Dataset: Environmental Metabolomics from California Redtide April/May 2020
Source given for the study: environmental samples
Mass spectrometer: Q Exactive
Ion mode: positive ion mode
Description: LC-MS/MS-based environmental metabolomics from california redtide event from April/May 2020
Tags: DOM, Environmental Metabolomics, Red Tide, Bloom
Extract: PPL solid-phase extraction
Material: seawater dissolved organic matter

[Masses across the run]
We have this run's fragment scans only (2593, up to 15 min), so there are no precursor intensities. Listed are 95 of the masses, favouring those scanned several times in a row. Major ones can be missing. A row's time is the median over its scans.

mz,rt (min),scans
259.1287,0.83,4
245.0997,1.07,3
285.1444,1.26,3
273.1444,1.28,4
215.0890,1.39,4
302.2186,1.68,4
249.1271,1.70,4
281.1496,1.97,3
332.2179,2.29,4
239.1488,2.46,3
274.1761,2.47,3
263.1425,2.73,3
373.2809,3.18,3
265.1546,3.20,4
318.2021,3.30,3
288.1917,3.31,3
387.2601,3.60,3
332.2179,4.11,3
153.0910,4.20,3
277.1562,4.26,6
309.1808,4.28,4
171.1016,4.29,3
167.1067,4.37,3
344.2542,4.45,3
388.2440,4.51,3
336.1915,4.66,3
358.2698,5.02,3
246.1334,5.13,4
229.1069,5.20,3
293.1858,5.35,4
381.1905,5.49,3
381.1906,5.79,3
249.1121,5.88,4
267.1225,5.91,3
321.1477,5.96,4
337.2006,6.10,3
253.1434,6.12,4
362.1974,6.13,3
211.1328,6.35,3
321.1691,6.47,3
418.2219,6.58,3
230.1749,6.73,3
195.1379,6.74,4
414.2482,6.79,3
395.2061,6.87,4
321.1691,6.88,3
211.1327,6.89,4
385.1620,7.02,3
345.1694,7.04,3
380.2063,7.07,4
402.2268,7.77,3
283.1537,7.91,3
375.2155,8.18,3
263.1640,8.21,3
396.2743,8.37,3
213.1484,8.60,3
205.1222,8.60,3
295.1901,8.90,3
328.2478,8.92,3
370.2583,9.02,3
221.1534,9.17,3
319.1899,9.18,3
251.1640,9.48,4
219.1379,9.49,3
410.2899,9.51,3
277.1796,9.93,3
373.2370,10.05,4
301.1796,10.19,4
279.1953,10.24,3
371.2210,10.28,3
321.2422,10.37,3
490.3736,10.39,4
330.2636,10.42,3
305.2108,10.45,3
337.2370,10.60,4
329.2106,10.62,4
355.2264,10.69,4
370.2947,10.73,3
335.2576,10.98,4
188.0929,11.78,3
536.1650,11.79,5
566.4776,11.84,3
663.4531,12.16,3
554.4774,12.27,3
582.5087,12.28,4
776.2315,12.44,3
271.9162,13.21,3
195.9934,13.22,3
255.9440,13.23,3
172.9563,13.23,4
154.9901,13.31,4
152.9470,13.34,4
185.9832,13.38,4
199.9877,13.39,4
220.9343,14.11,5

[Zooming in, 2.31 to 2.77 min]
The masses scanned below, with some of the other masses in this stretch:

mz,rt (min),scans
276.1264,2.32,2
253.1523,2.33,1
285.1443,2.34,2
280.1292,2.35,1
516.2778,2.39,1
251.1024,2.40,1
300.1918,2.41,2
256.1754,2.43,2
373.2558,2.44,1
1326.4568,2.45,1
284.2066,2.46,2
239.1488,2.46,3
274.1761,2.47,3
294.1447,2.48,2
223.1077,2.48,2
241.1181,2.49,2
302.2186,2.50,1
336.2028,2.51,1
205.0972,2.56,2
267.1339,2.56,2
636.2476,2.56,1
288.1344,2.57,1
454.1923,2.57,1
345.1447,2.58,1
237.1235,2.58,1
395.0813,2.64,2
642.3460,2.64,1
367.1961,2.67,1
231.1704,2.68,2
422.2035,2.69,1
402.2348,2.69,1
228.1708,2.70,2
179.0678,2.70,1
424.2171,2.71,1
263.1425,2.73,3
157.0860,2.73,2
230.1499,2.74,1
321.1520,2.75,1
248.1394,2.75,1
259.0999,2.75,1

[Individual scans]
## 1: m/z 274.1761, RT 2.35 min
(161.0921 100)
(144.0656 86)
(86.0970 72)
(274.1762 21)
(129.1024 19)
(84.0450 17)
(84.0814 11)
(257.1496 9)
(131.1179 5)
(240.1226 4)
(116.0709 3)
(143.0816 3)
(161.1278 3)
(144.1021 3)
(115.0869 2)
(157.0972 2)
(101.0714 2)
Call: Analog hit: isoleucyl-lysine | CCC(C)C(N)C(=O)NC(CCCCN)C(=O)O | [M+H]+ | delta +13.9793 | +O -H2. So [M+H]+ of C12H23N3O4. The formula is firmer than the structure.
Annotated peaks:
- 274.1762 C12H24N3O4+ (precursor)
- 257.1496 C12H21N2O4+ loss of NH3
- 161.0921 C6H13N2O3+
- 157.0972 C7H13N2O2+
- 144.0656 C6H10NO3+
- 143.0816 C6H11N2O2+
- 129.1024 C6H13N2O+
- 115.0869 C5H11N2O+
- 101.0714 C4H9N2O+
- 86.0970 C5H12N+
- 84.0814 C5H10N+
- 84.0450 C4H6NO+

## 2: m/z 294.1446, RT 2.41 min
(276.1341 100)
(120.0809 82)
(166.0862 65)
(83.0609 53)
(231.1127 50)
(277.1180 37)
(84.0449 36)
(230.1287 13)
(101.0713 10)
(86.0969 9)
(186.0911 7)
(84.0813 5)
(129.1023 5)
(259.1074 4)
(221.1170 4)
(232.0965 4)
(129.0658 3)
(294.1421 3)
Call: [M+H]+ of C14H19N3O4; a weak lead is Gln-Phe, NC(=O)CCC(N)C(=O)NC(Cc1ccccc1)C(=O)O or something close to it.
Annotated peaks:
- 294.1421 C14H20N3O4+ (precursor)
- 277.1180 C14H17N2O4+ loss of NH3
- 276.1341 C14H18N3O3+ loss of H2O
- 259.1074 C14H15N2O3+ loss of H2O + NH3
- 231.1127 C13H15N2O2+ loss of CH5NO2
- 230.1287 C13H16N3O+ loss of CH2O2 + H2O
- 186.0911 C12H12NO+
- 166.0862 C9H12NO2+
- 129.1023 C6H13N2O+
- 120.0809 C8H10N+
- 101.0713 C4H9N2O+
- 86.0969 C5H12N+
- 84.0813 C5H10N+
- 84.0449 C4H6NO+
- 83.0609 C4H7N2+

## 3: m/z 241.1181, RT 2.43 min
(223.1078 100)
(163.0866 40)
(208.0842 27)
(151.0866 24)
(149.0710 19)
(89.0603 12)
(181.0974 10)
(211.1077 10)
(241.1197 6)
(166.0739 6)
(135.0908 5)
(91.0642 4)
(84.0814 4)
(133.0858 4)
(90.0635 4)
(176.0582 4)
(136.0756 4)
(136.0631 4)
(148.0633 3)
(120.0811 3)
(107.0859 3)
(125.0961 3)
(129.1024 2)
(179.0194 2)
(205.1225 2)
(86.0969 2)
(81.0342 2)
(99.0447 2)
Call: C11H17N2O4+; most likely C11H16N2O4 as [M+H]+. No structure assigned.
Annotated peaks:
- 241.1197 C11H17N2O4+ (precursor)
- 223.1078 C11H15N2O3+ loss of H2O
- 211.1077 C10H15N2O3+ loss of CH2O
- 208.0842 C10H12N2O3+•
- 181.0974 C9H13N2O2+ loss of C2H4O2
- 163.0866 C9H11N2O+ loss of C2H6O3
- 151.0866 C8H11N2O+ loss of C3H6O3
- 149.0710 C8H9N2O+ loss of C3H8O3
- 135.0908 C8H11N2+
- 89.0603 C4H9O2+

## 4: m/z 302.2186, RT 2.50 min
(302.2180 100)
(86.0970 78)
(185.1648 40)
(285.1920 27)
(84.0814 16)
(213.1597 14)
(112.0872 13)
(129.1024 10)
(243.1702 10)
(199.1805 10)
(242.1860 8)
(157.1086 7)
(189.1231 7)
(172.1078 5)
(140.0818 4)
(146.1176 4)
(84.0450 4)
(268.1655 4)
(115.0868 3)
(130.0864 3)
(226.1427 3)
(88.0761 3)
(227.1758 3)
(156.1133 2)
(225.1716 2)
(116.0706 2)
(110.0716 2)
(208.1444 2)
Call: C13H28N5O3+; most likely C13H27N5O3 as [M+H]+. No structure assigned. Class: Carboxylic acids and derivatives.
Annotated peaks:
- 302.2180 C13H28N5O3+ (precursor)
- 285.1920 C13H25N4O3+ loss of NH3
- 243.1702 C12H23N2O3+ loss of CH5N3
- 242.1860 C12H24N3O2+ loss of CH4N2O
- 213.1597 C11H21N2O2+ loss of C2H7N3O
- 199.1805 C11H23N2O+
- 189.1231 C8H17N2O3+
- 185.1648 C10H21N2O+
- 172.1078 C7H14N3O2+
- 157.1086 C6H13N4O+
- 146.1176 C7H16NO2+
- 140.0818 C6H10N3O+
- 130.0864 C6H12NO2+
- 129.1024 C6H13N2O+
- 115.0868 C5H11N2O+
- 112.0872 C5H10N3+
- 86.0970 C5H12N+
- 84.0814 C5H10N+
- 84.0450 C4H6NO+

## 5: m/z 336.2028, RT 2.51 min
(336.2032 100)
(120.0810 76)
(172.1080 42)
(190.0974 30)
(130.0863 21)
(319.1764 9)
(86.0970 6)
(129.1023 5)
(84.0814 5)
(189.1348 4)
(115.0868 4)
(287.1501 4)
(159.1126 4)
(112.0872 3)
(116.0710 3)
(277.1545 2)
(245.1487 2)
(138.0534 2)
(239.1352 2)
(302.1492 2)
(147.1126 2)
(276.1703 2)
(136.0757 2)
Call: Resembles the [M+H]+ spectrum of 2-(2-amino-3-phenylpropanamido)-5-carbamimidamidopentanoic acid (N=C(N)NCCCC(NC(=O)C(N)Cc1ccccc1)C(=O)O, m/z 322.1874); the precursor differs by +CH2. Formula C16H25N5O3, [M+H]+. Treat the relationship as a lead only.
Annotated peaks:
- 336.2032 C16H26N5O3+ (precursor)
- 319.1764 C16H23N4O3+ loss of NH3
- 287.1501 C15H19N4O2+
- 277.1545 C15H21N2O3+ loss of CH5N3
- 276.1703 C15H22N3O2+ loss of CH4N2O
- 190.0974 C10H12N3O+
- 189.1348 C7H17N4O2+
- 172.1080 C7H14N3O2+
- 130.0863 C6H12NO2+
- 129.1023 C6H13N2O+
- 120.0810 C8H10N+
- 116.0710 C5H10NO2+
- 115.0868 C5H11N2O+
- 112.0872 C5H10N3+
- 86.0970 C5H12N+
- 84.0814 C5H10N+

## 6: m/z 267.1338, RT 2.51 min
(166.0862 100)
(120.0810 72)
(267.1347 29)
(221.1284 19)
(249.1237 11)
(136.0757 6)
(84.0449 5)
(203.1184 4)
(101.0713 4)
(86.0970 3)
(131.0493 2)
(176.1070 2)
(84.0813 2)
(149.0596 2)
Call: [M+H]+ of C13H18N2O4; probably H-Thr-Phe-OH, CC(O)C(N)C(=O)NC(Cc1ccccc1)C(=O)O or a near isomer.
Annotated peaks:
- 267.1347 C13H19N2O4+ (precursor)
- 249.1237 C13H17N2O3+ loss of H2O
- 221.1284 C12H17N2O2+ loss of CH2O2
- 166.0862 C9H12NO2+
- 136.0757 C8H10NO+
- 120.0810 C8H10N+
- 84.0449 C4H6NO+

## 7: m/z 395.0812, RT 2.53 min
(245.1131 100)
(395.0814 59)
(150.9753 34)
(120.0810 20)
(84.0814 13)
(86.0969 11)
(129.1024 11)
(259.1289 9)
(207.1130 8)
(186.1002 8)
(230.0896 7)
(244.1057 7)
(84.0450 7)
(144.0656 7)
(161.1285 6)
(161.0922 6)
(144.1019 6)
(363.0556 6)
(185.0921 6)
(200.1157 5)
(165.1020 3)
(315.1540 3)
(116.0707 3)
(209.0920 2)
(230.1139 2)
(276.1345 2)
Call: Fragments with one fitting formula: 161.1285 C7H17N2O2+, 161.0922 C6H13N2O3+, 144.1019 C7H14NO2+, 144.0656 C6H10NO3+, 129.1024 C6H13N2O+, 120.0810 C8H10N+, 86.0969 C5H12N+, 84.0814 C5H10N+, 84.0450 C4H6NO+. Often a marker: 120.0810 (phenylalanine immonium); isomers are possible. No confident formula. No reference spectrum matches.

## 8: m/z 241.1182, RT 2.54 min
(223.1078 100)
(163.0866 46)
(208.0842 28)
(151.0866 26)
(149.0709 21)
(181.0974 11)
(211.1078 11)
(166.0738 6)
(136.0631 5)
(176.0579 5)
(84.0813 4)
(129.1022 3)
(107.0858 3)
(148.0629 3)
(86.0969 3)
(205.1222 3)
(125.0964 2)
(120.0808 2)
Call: C11H17N2O4+; most likely C11H16N2O4 as [M+H]+. No structure assigned.
Annotated peaks:
- 223.1078 C11H15N2O3+ loss of H2O
- 211.1078 C10H15N2O3+ loss of CH2O
- 208.0842 C10H12N2O3+•
- 181.0974 C9H13N2O2+ loss of C2H4O2
- 163.0866 C9H11N2O+ loss of C2H6O3
- 151.0866 C8H11N2O+ loss of C3H6O3
- 149.0709 C8H9N2O+ loss of C3H8O3
- 84.0813 C5H10N+

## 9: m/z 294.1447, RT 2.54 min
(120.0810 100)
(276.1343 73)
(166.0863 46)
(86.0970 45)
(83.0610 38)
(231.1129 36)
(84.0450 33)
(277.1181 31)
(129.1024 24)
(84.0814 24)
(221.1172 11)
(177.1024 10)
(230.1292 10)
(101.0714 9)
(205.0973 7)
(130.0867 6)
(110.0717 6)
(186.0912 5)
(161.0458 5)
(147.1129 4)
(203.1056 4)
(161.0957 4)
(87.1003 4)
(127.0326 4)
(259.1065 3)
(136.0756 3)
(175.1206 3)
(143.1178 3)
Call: [M+H]+ of C14H19N3O4; a weak lead is Gln-Phe, NC(=O)CCC(N)C(=O)NC(Cc1ccccc1)C(=O)O or something close to it. Class: Carboxylic acids and derivatives.
Candidates for C14H19N3O4 [M+H]+, with the chance of each:
- 0.42 Gln-Phe, NC(=O)CCC(N)C(=O)NC(Cc1ccccc1)C(=O)O
- 0.03 Phe-Gln, NC(=O)CCC(NC(=O)C(N)Cc1ccccc1)C(=O)O
- 0.55 none of these
Annotated peaks:
- 277.1181 C14H17N2O4+ loss of NH3
- 276.1343 C14H18N3O3+ loss of H2O
- 231.1129 C13H15N2O2+ loss of CH5NO2
- 230.1292 C13H16N3O+ loss of CH2O2 + H2O
- 221.1172 C13H17O3+ loss of CH3N3O
- 205.0973 C11H13N2O2+ loss of C3H7NO2
- 186.0912 C12H12NO+
- 177.1024 C10H13N2O+
- 166.0863 C9H12NO2+
- 147.1129 C6H15N2O2+
- 130.0867 C6H12NO2+
- 129.1024 C6H13N2O+
- 120.0810 C8H10N+
- 110.0717 C5H8N3+
- 101.0714 C4H9N2O+
- 86.0970 C5H12N+
- 84.0814 C5H10N+
- 84.0450 C4H6NO+
- 83.0610 C4H7N2+

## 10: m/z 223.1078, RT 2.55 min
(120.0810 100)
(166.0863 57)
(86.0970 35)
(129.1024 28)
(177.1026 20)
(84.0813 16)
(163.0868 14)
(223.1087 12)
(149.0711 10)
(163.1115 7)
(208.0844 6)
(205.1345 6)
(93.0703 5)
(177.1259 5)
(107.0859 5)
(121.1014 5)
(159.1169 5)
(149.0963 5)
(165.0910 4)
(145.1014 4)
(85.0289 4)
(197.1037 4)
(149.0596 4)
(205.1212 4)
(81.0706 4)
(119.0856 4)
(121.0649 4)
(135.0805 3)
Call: Composition C11H15N2O3+; not identified further. Class: Carboxylic acids and derivatives.
Annotated peaks:
- 223.1087 C11H15N2O3+ (precursor)
- 177.1026 C10H13N2O+ loss of CH2O2
- 166.0863 C9H12NO2+ loss of C2H3NO
- 163.0868 C9H11N2O+ loss of C2H4O2
- 149.0963 C10H13O+ loss of CH2N2O2
- 149.0711 C8H9N2O+ loss of C3H6O2
- 120.0810 C8H10N+
- 107.0859 C8H11+
- 93.0703 C7H9+
- 86.0970 C5H12N+
- 85.0289 C4H5O2+
- 84.0813 C5H10N+

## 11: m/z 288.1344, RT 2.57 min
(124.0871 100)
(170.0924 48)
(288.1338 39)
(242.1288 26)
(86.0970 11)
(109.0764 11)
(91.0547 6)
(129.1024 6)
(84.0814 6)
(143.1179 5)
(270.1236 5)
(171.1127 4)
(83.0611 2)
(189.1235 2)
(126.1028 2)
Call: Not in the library, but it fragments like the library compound (O=C(Cc1ccccc1)NC(Cc1cnc[nH]1)C(=O)O) offset by +14.0157 = +CH2. Ion C15H18N3O3+, neutral C15H17N3O3. Most simply one more CH2 (methylated form or homolog), position undetermined. The scaffold is a hypothesis.
Annotated peaks:
- 288.1338 C15H18N3O3+ (precursor)
- 270.1236 C15H16N3O2+ loss of H2O
- 242.1288 C14H16N3O+ loss of CH2O2
- 170.0924 C7H12N3O2+
- 126.1028 C6H12N3+
- 124.0871 C6H10N3+
- 109.0764 C6H9N2+
- 91.0547 C7H7+
- 83.0611 C4H7N2+

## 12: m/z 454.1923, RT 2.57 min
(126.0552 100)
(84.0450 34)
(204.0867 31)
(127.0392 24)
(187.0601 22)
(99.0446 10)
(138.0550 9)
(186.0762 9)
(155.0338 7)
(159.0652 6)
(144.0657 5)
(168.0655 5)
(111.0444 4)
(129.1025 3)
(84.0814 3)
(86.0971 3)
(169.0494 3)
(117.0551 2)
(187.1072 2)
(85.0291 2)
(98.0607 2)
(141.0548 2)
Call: Composition C18H32NO12+; not identified further. Class: Organooxygen compounds.
Annotated peaks:
- 204.0867 C8H14NO5+
- 187.0601 C8H11O5+
- 186.0762 C8H12NO4+
- 168.0655 C8H10NO3+
- 159.0652 C7H11O4+
- 155.0338 C7H7O4+
- 144.0657 C6H10NO3+
- 138.0550 C7H8NO2+
- 127.0392 C6H7O3+
- 126.0552 C6H8NO2+
- 111.0444 C6H7O2+
- 99.0446 C5H7O2+
- 84.0450 C4H6NO+

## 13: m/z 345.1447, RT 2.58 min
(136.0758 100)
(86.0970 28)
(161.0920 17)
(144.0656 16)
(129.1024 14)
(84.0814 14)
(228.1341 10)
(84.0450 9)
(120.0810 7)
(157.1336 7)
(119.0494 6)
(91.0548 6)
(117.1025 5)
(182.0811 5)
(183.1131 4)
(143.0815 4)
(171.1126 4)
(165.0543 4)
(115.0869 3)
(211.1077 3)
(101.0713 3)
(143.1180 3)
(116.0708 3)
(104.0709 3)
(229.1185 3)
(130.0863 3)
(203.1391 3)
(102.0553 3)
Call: [M+H]+ of C18H20N2O5; probably Tyr-Tyr, NC(Cc1ccc(O)cc1)C(=O)NC(Cc1ccc(O)cc1)C(=O)O or a near isomer.
Annotated peaks:
- 182.0811 C9H12NO3+
- 161.0920 C6H13N2O3+
- 144.0656 C6H10NO3+
- 136.0758 C8H10NO+
- 129.1024 C6H13N2O+
- 120.0810 C8H10N+
- 119.0494 C8H7O+
- 117.1025 C5H13N2O+
- 91.0548 C7H7+
- 86.0970 C5H12N+
- 84.0814 C5H10N+
- 84.0450 C4H6NO+

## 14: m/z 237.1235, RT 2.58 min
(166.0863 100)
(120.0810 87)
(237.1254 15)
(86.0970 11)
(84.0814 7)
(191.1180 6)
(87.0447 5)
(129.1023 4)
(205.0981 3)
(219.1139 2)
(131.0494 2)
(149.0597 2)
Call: C12H17N2O3+; most likely C12H16N2O3 as [M+H]+. No structure assigned.
Candidates for C12H16N2O3 [M+H]+, with the chance of each:
- 0.30 Ala-phe, CC(N)C(=O)NC(Cc1ccccc1)C(=O)O
- 0.70 none of these
Annotated peaks:
- 237.1254 C12H17N2O3+ (precursor)
- 191.1180 C11H15N2O+ loss of CH2O2
- 166.0863 C9H12NO2+ loss of C3H5NO
- 129.1023 C6H13N2O+
- 120.0810 C8H10N+
- 87.0447 C4H7O2+
- 86.0970 C5H12N+
- 84.0814 C5H10N+

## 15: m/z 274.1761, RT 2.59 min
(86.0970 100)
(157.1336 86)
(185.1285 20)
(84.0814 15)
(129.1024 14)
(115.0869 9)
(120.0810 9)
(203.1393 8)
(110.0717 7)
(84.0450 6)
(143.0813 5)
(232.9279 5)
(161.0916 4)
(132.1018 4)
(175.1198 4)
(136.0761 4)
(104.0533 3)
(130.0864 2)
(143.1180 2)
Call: C12H24N3O4+; most likely C12H23N3O4 as [M+H]+. No structure assigned.
Candidates for C12H23N3O4 [M+H]+, with the chance of each:
- 0.16 Leu-Ala-Ala, CC(C)CC(N)C(=O)NC(C)C(=O)NC(C)C(=O)O
- 0.15 Ile-Ala-Ala, CCC(C)C(N)C(=O)NC(C)C(=O)NC(C)C(=O)O
- 0.69 none of these
Annotated peaks:
- 203.1393 C9H19N2O3+ loss of C3H5NO
- 185.1285 C9H17N2O2+ loss of C3H7NO2
- 161.0916 C6H13N2O3+
- 157.1336 C8H17N2O+
- 143.0813 C6H11N2O2+
- 132.1018 C6H14NO2+
- 129.1024 C6H13N2O+
- 120.0810 C8H10N+
- 115.0869 C5H11N2O+
- 110.0717 C5H8N3+
- 86.0970 C5H12N+
- 84.0814 C5H10N+
- 84.0450 C4H6NO+

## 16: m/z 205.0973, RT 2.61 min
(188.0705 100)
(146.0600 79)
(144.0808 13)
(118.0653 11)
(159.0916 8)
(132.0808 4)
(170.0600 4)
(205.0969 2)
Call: [M+H]+ of Tryptophan (C11H12N2O2); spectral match. NC(Cc1c[nH]c2ccccc12)C(=O)O The isomer O=C(O)CNCc1c[nH]c2ccccc12 fits about as well.
Annotated peaks:
- 205.0969 C11H13N2O2+ (precursor)
- 188.0705 C11H10NO2+ loss of NH3
- 170.0600 C11H8NO+ loss of H2O + NH3
- 159.0916 C10H11N2+ loss of CH2O2
- 146.0600 C9H8NO+ loss of C2H5NO
- 144.0808 C10H10N+ loss of CH3NO2
- 132.0808 C9H10N+ loss of C2H3NO2
- 118.0653 C8H8N+ loss of C3H5NO2

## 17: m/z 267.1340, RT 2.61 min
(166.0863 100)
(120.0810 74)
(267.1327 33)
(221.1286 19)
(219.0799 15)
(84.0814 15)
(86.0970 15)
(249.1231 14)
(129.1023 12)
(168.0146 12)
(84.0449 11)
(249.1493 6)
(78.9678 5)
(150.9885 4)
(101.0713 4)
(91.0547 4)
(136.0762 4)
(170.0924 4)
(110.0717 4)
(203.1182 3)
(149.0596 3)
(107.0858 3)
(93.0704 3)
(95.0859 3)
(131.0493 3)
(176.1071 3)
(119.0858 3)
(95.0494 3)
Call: [M+H]+ of C13H18N2O4; probably H-Thr-Phe-OH, CC(O)C(N)C(=O)NC(Cc1ccccc1)C(=O)O or a near isomer. Class: Carboxylic acids and derivatives.
Candidates for C13H18N2O4 [M+H]+, with the chance of each:
- 0.29 H-Thr-Phe-OH, CC(O)C(N)C(=O)NC(Cc1ccccc1)C(=O)O
- 0.71 none of these
Annotated peaks:
- 267.1327 C13H19N2O4+ (precursor)
- 249.1231 C13H17N2O3+ loss of H2O
- 221.1286 C12H17N2O2+ loss of CH2O2
- 166.0863 C9H12NO2+
- 136.0762 C8H10NO+
- 129.1023 C6H13N2O+
- 120.0810 C8H10N+
- 101.0713 C4H9N2O+
- 91.0547 C7H7+
- 86.0970 C5H12N+
- 84.0814 C5H10N+
- 84.0449 C4H6NO+

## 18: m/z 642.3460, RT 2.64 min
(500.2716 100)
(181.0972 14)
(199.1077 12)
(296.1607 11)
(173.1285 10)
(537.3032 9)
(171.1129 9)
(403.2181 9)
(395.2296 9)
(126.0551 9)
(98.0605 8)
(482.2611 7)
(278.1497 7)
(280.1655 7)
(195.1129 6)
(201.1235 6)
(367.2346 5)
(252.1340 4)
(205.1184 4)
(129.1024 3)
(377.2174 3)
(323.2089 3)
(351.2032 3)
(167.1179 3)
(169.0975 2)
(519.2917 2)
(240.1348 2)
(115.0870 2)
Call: C28H48N7O10+; most likely C28H47N7O10 as [M+H]+. No structure assigned.
Candidates for C28H47N7O10 [M+H]+, with the chance of each:
- 0.13 CC(N)C(=O)NC(C)C(=O)N1CCCC1C(=O)N1CCCC1C(=O)NC(C(=O)NC(C(=O)NC(CO)C(=O)O)C(C)C)C(C)O (in silico)
- 0.87 none of these
Annotated peaks:
- 537.3032 C25H41N6O7+
- 500.2716 C22H38N5O8+
- 482.2611 C22H36N5O7+
- 403.2181 C17H31N4O7+
- 395.2296 C19H31N4O5+
- 367.2346 C18H31N4O4+
- 296.1607 C14H22N3O4+
- 280.1655 C14H22N3O3+
- 278.1497 C14H20N3O3+
- 252.1340 C12H18N3O3+
- 205.1184 C8H17N2O4+
- 201.1235 C9H17N2O3+
- 199.1077 C9H15N2O3+
- 195.1129 C10H15N2O2+
- 181.0972 C9H13N2O2+
- 173.1285 C8H17N2O2+
- 171.1129 C8H15N2O2+
- 126.0551 C6H8NO2+
- 98.0605 C5H8NO+

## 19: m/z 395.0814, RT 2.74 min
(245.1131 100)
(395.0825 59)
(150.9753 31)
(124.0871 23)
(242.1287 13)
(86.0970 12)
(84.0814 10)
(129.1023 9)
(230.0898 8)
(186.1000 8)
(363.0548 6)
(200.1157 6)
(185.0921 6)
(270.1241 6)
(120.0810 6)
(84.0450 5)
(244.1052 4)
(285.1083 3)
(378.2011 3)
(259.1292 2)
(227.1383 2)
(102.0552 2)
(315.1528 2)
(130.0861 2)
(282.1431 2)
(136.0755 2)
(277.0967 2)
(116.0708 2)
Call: Fragments with one fitting formula: 129.1023 C6H13N2O+, 124.0871 C6H10N3+, 120.0810 C8H10N+, 86.0970 C5H12N+, 84.0814 C5H10N+. No confident formula. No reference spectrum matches.

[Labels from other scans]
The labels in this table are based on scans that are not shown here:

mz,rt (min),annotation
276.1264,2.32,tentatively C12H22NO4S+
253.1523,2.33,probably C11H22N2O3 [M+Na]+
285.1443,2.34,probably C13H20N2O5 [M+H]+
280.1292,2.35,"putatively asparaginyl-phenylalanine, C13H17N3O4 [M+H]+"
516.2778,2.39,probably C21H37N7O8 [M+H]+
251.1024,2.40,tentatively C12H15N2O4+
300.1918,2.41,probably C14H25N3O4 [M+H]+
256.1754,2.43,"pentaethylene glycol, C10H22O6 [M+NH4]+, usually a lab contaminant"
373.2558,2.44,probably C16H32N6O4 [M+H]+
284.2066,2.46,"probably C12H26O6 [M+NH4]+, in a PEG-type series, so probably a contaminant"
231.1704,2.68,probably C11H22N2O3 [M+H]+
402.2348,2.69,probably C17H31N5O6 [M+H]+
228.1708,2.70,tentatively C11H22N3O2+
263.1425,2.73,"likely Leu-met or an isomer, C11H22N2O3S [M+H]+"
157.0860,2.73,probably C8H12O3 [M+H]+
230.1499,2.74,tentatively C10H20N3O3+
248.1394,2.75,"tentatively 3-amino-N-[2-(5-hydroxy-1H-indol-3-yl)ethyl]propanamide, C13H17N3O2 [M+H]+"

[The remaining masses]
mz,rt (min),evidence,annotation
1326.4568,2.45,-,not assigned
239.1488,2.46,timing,"probably [M+H]+ of the molecule that gives 256.1754 (pentaethylene glycol), usually a lab contaminant"
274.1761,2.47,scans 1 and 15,probably C12H23N3O4 [M+H]+
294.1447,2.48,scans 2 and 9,"tentatively Gln-Phe or an isomer, C14H19N3O4 [M+H]+"
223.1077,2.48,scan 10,C11H15N2O3+
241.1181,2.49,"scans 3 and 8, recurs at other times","probably C11H16N2O4 [M+H]+ (perhaps background, or a peak's tail)"
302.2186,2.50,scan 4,probably C13H27N5O3 [M+H]+
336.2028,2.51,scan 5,probably C16H25N5O3 [M+H]+
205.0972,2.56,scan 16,"putatively Tryptophan or an isomer, C11H12N2O2 [M+H]+"
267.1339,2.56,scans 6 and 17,"likely H-Thr-Phe-OH or an isomer, C13H18N2O4 [M+H]+"
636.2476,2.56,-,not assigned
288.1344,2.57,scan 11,C15H18N3O3+
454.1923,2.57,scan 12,C18H32NO12+
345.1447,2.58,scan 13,"likely Tyr-Tyr or an isomer, C18H20N2O5 [M+H]+"
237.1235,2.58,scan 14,probably C12H16N2O3 [M+H]+
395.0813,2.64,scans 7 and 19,not assigned
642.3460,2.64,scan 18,probably C28H47N7O10 [M+H]+
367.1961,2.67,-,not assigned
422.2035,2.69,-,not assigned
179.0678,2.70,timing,probably [M+Na]+ of the molecule that gives 157.0860 (C8H12O3)
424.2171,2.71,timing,probably [M+Na]+ of the molecule that gives 402.2348 (C17H31N5O6)
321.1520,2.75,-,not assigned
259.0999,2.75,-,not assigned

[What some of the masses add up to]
- At 2.43 min, 2 masses probably come from one molecule, pentaethylene glycol (C10H22O6), usually a lab contaminant: 256.1754 [M+NH4]+ and 239.1488 [M+H]+.
- At 2.69 min, 2 masses probably come from one molecule, C17H31N5O6: 402.2348 [M+H]+ and 424.2171 [M+Na]+.
- At 2.73 min, 2 masses probably come from one molecule, C8H12O3: 157.0860 [M+H]+ and 179.0678 [M+Na]+.